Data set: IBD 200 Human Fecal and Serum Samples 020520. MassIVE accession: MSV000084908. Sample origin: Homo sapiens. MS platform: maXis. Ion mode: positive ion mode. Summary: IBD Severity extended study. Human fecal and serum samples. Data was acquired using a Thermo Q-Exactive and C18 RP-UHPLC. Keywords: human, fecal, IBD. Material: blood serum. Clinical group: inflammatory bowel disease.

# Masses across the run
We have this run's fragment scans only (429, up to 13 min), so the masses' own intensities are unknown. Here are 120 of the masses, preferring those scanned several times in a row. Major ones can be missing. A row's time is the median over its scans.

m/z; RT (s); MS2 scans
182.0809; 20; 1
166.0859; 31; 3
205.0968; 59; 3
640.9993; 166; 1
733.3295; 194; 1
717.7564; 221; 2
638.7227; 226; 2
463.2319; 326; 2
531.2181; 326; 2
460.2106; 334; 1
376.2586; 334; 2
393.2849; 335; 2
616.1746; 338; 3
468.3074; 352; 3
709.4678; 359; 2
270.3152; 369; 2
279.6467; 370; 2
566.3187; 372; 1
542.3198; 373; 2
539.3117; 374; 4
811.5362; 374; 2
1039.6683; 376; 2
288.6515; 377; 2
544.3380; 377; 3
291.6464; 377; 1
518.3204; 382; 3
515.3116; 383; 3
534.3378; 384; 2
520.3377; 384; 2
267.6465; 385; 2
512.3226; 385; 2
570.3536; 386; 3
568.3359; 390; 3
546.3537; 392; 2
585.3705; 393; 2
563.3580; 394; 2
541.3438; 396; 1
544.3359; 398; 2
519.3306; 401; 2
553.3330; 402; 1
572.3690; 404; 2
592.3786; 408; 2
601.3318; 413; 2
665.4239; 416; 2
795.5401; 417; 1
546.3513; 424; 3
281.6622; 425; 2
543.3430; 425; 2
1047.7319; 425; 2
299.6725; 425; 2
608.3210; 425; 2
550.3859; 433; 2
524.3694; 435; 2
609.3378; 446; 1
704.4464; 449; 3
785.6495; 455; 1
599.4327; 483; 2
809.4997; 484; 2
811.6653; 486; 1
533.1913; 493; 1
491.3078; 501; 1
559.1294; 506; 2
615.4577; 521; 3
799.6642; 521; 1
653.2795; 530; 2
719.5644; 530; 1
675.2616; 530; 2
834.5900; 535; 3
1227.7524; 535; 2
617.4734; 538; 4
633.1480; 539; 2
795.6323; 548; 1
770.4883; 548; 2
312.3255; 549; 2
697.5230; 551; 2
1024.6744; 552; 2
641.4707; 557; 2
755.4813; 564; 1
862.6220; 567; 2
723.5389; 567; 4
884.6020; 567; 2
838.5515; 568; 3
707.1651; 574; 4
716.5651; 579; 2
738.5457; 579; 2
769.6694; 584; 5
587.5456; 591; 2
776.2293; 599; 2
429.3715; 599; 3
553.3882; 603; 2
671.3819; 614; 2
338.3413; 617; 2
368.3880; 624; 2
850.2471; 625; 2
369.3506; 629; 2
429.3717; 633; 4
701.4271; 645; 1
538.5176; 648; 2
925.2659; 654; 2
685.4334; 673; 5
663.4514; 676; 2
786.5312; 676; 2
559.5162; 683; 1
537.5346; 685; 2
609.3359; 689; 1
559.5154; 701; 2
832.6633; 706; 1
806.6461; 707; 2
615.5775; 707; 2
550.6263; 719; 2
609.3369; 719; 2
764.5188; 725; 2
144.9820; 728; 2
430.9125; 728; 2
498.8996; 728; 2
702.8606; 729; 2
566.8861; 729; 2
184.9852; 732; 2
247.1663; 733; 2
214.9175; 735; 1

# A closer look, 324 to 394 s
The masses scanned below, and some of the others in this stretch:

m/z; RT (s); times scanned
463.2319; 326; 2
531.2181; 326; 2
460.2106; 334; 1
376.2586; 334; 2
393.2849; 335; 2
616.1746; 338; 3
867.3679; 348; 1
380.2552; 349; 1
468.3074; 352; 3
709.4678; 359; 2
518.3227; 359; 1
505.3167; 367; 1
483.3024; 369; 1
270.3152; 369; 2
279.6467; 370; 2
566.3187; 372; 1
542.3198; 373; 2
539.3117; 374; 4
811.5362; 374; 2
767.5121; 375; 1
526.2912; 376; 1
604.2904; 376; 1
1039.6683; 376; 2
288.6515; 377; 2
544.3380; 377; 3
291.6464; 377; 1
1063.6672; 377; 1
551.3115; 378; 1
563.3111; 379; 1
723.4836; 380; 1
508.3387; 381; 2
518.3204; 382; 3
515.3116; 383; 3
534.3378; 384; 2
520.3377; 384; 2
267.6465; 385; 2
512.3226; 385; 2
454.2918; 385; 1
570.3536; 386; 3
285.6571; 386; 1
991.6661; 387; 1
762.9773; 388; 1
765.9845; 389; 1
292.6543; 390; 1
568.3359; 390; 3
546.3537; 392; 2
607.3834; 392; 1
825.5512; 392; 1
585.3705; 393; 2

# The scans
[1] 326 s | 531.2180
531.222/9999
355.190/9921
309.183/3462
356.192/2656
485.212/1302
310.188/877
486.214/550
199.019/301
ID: Ion C26H36NaO10+, likely [M+Na]+ of C26H36O10; structure open. (p = 0.90).
Fragment ions: m/z 531.222 C26H36NaO10+ precursor | m/z 355.190 C20H28NaO4+ | m/z 309.183 C19H26NaO2+

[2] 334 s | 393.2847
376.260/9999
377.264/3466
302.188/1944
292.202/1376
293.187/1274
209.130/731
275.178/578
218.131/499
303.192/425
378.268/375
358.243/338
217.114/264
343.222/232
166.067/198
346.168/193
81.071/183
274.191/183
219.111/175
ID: Tentatively CC(C)(C)C(=O)Nc1cc(NC(=O)C(C)(C)C)cc(NC(=O)C(C)(C)C)c1 (C21H33N3O3, [M+NH4]+). (p = 0.67). Likely class: Benzene and substituted derivatives.
Ranked candidates for C21H33N3O3 [M+NH4]+: CC(C)(C)C(=O)Nc1cc(NC(=O)C(C)(C)C)cc(NC(=O)C(C)(C)C)c1: 0.67 | N-[3,5-bis(2-methylbutanoylamino)phenyl]-2-methylbutanamide, CCC(C)C(=O)Nc1cc(NC(=O)C(C)CC)cc(NC(=O)C(C)CC)c1: 0.05 | other: 0.28
Fragment ions: m/z 376.260 C21H34N3O3+ loss of NH3 | m/z 302.188 C19H26O3+• | m/z 293.187 C16H25N2O3+ | m/z 292.202 C16H26N3O2+

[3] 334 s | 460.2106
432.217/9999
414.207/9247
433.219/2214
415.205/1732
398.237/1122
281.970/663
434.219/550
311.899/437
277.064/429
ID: Precursor loses CO to 432.217, CH2O2 to 414.207. Tentative formulas, best first: C20H34N3O7S+ 0.27. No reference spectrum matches.

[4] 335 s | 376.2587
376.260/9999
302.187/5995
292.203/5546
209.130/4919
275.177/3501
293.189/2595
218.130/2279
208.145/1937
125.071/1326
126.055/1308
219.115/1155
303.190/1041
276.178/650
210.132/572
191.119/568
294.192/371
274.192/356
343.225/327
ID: Appears at about the same time as scan 2, and together they fit one molecule, C21H33N3O3, as [M+NH4]+ there and [M+H]+ here. The ion is then C21H34N3O3+.
Fragment ions: m/z 376.260 C21H34N3O3+ precursor | m/z 302.187 C17H24N3O2+ loss of C4H10O | m/z 293.189 C19H23N3+• | m/z 292.203 C16H26N3O2+ loss of C5H8O | m/z 275.177 C16H23N2O2+ | m/z 274.192 C16H24N3O+ | m/z 218.130 C12H16N3O+ | m/z 209.130 C11H17N2O2+ | m/z 208.145 C11H18N3O+ | m/z 191.119 C11H15N2O+ | m/z 126.055 C6H8NO2+ | m/z 125.071 C6H9N2O+

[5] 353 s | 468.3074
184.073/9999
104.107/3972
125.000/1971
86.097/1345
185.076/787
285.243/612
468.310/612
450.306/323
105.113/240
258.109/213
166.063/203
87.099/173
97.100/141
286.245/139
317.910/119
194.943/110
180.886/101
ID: Lipid: LPC 14:0 (C22H46NO7P, [M+H]+). The spectrum gives chain length, not branching or attachment site.
Fragment ions: m/z 468.310 C22H47NO7P+ precursor | m/z 285.243 C17H33O3+ | m/z 184.073 C5H15NO4P+ | m/z 125.000 C2H6O4P+ | m/z 104.107 C5H14NO+ | m/z 86.097 C5H12N+

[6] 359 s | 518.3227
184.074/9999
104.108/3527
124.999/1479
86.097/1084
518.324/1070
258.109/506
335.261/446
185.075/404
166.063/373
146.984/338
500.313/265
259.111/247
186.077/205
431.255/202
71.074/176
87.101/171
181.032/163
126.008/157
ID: Ion C26H49NO7P+, likely [M+H]+ of C26H48NO7P; structure open. (p = 0.88).
Fragment ions: m/z 518.324 C26H49NO7P+ precursor | m/z 184.074 C5H15NO4P+ | m/z 124.999 C2H6O4P+ | m/z 104.108 C5H14NO+ | m/z 86.097 C5H12N+

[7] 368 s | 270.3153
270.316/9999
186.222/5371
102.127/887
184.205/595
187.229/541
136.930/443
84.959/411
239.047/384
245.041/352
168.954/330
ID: Ion formula C18H40N+; adduct and structure open. A better scan would help confirm this. (p = 0.97).
Fragment ions: m/z 270.316 C18H40N+ precursor | m/z 186.222 C12H28N+ loss of C6H12 | m/z 102.127 C6H16N+

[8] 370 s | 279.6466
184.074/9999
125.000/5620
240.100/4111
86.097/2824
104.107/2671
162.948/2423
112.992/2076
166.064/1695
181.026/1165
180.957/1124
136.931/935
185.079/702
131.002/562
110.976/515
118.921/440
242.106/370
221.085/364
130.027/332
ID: No confident formula. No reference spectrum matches.

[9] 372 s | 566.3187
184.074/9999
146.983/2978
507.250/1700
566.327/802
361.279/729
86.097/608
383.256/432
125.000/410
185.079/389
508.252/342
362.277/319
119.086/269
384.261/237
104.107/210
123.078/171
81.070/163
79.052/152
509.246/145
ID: Ion formula C28H50NNaO7P+; adduct and structure open. (p = 1.00).
Fragment ions: m/z 566.327 C28H50NNaO7P+ precursor | m/z 507.250 C25H41NaO7P+ loss of C3H9N | m/z 146.983 C2H5NaO4P+ | m/z 86.097 C5H12N+

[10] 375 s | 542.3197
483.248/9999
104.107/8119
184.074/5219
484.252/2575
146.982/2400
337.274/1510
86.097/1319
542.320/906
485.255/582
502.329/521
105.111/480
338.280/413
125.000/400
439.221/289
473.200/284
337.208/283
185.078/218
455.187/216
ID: Ion C26H50NNaO7P+, likely [M+Na]+ of C26H50NO7P; structure open. (p = 0.98). Likely class: Glycerophospholipids.
Fragment ions: m/z 542.320 C26H50NNaO7P+ precursor | m/z 483.248 C23H41NaO7P+ loss of C3H9N | m/z 337.274 C21H37O3+ | m/z 146.982 C2H5NaO4P+ | m/z 104.107 C5H14NO+ | m/z 86.097 C5H12N+

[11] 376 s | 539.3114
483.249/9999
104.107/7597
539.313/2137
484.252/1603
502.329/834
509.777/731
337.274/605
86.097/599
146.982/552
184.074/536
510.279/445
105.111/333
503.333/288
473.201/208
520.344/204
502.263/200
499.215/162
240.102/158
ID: By mass alone: 104.107 C5H14NO+, 86.097 C5H12N+. Often a marker: 104.107 (choline); isomers are possible. No confident formula. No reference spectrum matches.

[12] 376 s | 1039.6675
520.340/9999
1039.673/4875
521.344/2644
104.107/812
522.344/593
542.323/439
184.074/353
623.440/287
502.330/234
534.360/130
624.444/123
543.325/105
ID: Elutes with scan 10, and the two masses fit one molecule, C26H50NO7P, as [M+Na]+ there and [2M+H]+ here. So this ion is probably C52H101N2O14P2+.

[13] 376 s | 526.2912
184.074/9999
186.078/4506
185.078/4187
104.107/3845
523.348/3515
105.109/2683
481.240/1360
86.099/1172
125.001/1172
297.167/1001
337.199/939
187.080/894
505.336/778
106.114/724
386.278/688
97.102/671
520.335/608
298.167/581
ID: Best ion formula, uncertain: C27H45NO7P+.

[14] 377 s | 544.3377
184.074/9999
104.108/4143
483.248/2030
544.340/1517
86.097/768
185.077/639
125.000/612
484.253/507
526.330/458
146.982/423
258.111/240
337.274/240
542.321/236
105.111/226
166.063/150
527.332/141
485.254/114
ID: Likely the lipid LPC 20:4 (C28H50NO7P, [M+H]+). (p = 0.73).
Fragment ions: m/z 544.340 C28H51NO7P+ precursor | m/z 526.330 C28H49NO6P+ loss of H2O | m/z 184.074 C5H15NO4P+ | m/z 125.000 C2H6O4P+ | m/z 104.108 C5H14NO+ | m/z 86.097 C5H12N+

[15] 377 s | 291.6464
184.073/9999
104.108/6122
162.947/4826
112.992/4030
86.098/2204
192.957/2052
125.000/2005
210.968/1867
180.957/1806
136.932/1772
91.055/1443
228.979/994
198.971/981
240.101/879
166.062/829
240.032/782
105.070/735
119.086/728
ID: By mass alone: 91.055 C7H7+. No confident formula. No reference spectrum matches.

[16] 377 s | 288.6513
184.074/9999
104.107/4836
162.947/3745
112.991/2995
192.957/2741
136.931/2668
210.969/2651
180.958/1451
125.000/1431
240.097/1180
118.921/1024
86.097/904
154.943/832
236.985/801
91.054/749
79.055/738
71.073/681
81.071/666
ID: By mass alone: 79.055 C6H7+. No confident formula. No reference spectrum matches.

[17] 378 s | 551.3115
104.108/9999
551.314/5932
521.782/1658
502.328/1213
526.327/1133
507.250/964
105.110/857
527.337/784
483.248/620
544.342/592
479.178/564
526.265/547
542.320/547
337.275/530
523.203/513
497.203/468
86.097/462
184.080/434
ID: Ion formula C30H48O7P+; adduct and structure open. This ion alone may not settle the call. Much of the strong signal is not assigned to this ion.

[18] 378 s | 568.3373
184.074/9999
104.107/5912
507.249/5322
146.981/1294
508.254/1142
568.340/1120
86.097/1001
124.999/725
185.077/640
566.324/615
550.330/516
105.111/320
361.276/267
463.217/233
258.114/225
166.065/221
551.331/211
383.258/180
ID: Likely the lipid LPC 22:6 (C30H50NO7P, [M+H]+). (p = 0.78).
Fragment ions: m/z 568.340 C30H51NO7P+ precursor | m/z 550.330 C30H49NO6P+ loss of H2O | m/z 184.074 C5H15NO4P+ | m/z 124.999 C2H6O4P+ | m/z 104.107 C5H14NO+ | m/z 86.097 C5H12N+

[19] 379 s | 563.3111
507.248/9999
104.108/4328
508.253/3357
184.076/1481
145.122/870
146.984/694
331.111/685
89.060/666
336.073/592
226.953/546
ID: By mass alone: 104.108 C5H14NO+, 89.060 C4H9O2+. Often a marker: 104.108 (choline); isomers are possible. No confident formula. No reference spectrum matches.

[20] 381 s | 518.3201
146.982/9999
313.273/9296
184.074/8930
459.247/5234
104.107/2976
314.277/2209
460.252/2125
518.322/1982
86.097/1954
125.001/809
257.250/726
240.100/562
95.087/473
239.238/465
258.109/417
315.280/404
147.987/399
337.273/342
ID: Likely the lipid LPC 16:0 (C24H50NO7P, [M+Na]+). (p = 0.71).
Fragment ions: m/z 518.322 C24H50NNaO7P+ precursor | m/z 239.238 C16H31O+ | m/z 146.982 C2H5NaO4P+ | m/z 104.107 C5H14NO+ | m/z 86.097 C5H12N+

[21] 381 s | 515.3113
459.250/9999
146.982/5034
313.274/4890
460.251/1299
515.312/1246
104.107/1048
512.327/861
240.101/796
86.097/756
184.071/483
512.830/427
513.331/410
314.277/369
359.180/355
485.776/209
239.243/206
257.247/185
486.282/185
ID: By mass alone: 104.107 C5H14NO+, 86.097 C5H12N+. No confident formula. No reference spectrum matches.

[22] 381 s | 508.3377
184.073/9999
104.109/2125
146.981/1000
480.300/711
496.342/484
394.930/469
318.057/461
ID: Likely the lipid LPC 17:1 (C25H50NO7P, [M+H]+). (p = 0.81).
Fragment ions: m/z 184.073 C5H15NO4P+

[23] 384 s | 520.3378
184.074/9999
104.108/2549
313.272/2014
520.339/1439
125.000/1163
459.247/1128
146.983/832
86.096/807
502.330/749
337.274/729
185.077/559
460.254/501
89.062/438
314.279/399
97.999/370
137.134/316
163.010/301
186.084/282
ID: Best ion formula, uncertain: C26H51NO7P+. This ion alone may not settle the call. (p = 0.58).
Fragment ions: m/z 520.339 C26H51NO7P+ precursor | m/z 502.330 C26H49NO6P+ loss of H2O | m/z 337.274 C21H37O3+ | m/z 184.074 C5H15NO4P+ | m/z 125.000 C2H6O4P+ | m/z 86.096 C5H12N+

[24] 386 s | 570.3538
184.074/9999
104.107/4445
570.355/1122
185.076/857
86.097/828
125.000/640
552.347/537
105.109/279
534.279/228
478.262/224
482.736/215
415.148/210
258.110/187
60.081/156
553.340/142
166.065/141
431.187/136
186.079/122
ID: Fragments are those of a lysophosphatidylcholine. Mass fits LPC 22:5, C30H52NO7P, as [M+H]+. The chain is known only by its carbons and double bonds.
Fragment ions: m/z 570.355 C30H53NO7P+ precursor | m/z 552.347 C30H51NO6P+ loss of H2O | m/z 184.074 C5H15NO4P+ | m/z 125.000 C2H6O4P+ | m/z 104.107 C5H14NO+ | m/z 86.097 C5H12N+

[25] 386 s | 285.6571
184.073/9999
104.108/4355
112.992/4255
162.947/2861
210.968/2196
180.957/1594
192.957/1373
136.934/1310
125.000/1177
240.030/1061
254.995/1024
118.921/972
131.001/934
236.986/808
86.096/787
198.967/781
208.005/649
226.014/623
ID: No confident formula. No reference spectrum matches.

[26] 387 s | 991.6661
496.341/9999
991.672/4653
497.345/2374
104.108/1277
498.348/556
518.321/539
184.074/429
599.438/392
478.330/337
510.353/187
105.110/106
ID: Comes out with scan 20, and the two masses fit one molecule, C24H50NO7P, as [M+Na]+ there and [2M+H]+ here. That would make the ion C48H101N2O14P2+.
Fragment ions: m/z 991.672 C48H101N2O14P2+ precursor | m/z 496.341 C24H51NO7P+ | m/z 184.074 C5H15NO4P+ | m/z 104.108 C5H14NO+

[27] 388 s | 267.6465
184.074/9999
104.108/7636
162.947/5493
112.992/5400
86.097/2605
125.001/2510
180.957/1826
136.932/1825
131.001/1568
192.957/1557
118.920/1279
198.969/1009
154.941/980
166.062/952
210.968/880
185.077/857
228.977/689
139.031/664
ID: No confident formula. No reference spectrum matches.

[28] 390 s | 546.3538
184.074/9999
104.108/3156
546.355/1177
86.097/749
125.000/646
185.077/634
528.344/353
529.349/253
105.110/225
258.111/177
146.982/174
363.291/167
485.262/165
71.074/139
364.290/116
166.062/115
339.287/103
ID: Level 3: LPC 20:3 | C28H52NO7P | [M+H]+. Double-bond position and branching are not determined.
Fragment ions: m/z 546.355 C28H53NO7P+ precursor | m/z 184.074 C5H15NO4P+ | m/z 125.000 C2H6O4P+ | m/z 104.108 C5H14NO+ | m/z 86.097 C5H12N+

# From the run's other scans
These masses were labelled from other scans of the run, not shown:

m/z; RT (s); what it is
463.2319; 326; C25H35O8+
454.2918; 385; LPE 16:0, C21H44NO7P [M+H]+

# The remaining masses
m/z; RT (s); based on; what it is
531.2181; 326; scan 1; probably C26H36O10 [M+Na]+
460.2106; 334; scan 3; not assigned
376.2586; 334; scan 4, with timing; probably [M+H]+ of the molecule that gives 393.2849 (C21H33N3O3), usually a lab contaminant
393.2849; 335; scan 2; tentatively CC(C)(C)C(=O)Nc1cc(NC(=O)C(C)(C)C)cc(NC(=O)C(C)(C)C)c1, C21H33N3O3 [M+NH4]+, usually a lab contaminant
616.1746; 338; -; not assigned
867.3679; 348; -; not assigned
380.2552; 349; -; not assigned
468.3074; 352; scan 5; LPC 14:0, C22H46NO7P [M+H]+
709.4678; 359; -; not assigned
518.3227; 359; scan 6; probably C26H48NO7P [M+H]+
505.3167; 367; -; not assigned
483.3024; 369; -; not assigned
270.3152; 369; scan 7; probably C18H40N+
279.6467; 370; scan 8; not assigned
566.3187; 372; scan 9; C28H50NNaO7P+
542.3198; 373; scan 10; probably C26H50NO7P [M+Na]+
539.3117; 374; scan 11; not assigned
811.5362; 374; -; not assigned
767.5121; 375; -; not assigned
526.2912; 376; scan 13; tentatively C27H45NO7P+
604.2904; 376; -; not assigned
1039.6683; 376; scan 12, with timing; probably [2M+H]+ of the molecule that gives 542.3198 (C26H50NO7P)
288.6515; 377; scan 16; not assigned
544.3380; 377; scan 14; likely LPC 20:4, C28H50NO7P [M+H]+
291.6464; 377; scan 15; not assigned
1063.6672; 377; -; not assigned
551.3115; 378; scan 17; probably C30H48O7P+ (the spectrum may be mixed)
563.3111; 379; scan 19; not assigned
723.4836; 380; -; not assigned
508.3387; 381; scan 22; likely LPC 17:1, C25H50NO7P [M+H]+
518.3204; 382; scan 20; likely LPC 16:0, C24H50NO7P [M+Na]+
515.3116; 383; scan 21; not assigned
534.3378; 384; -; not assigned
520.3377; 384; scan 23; tentatively C26H51NO7P+
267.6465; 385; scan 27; not assigned
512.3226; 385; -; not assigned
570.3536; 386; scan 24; LPC 22:5, C30H52NO7P [M+H]+
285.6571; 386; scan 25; not assigned
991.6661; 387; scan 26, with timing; probably [2M+H]+ of the molecule that gives 518.3204 (likely LPC 16:0)
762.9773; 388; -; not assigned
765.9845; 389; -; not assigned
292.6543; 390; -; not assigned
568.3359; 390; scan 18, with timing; likely LPC 22:6, C30H50NO7P [M+H]+, though it may just be [M+Na]+ of the molecule that gives 546.3537 (LPC 20:3)
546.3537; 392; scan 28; LPC 20:3, C28H52NO7P [M+H]+
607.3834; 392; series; probably an ethoxylated polymer, one of a series 44.026 Da apart in neutral mass
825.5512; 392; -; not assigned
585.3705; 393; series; probably an ethoxylated polymer, one of a series 44.026 Da apart in neutral mass

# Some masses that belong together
- At 335 s, 2 masses probably come from one molecule, tentatively CC(C)(C)C(=O)Nc1cc(NC(=O)C(C)(C)C)cc(NC(=O)C(C)(C)C)c1 (C21H33N3O3), usually a lab contaminant: 393.2849 [M+NH4]+ and 376.2586 [M+H]+.
- At 373 s, 2 masses probably come from one molecule, C26H50NO7P: 542.3198 [M+Na]+ and 1039.6683 [2M+H]+.
- At 382 s, 2 masses probably come from one molecule, likely LPC 16:0 (C24H50NO7P): 518.3204 [M+Na]+ and 991.6661 [2M+H]+.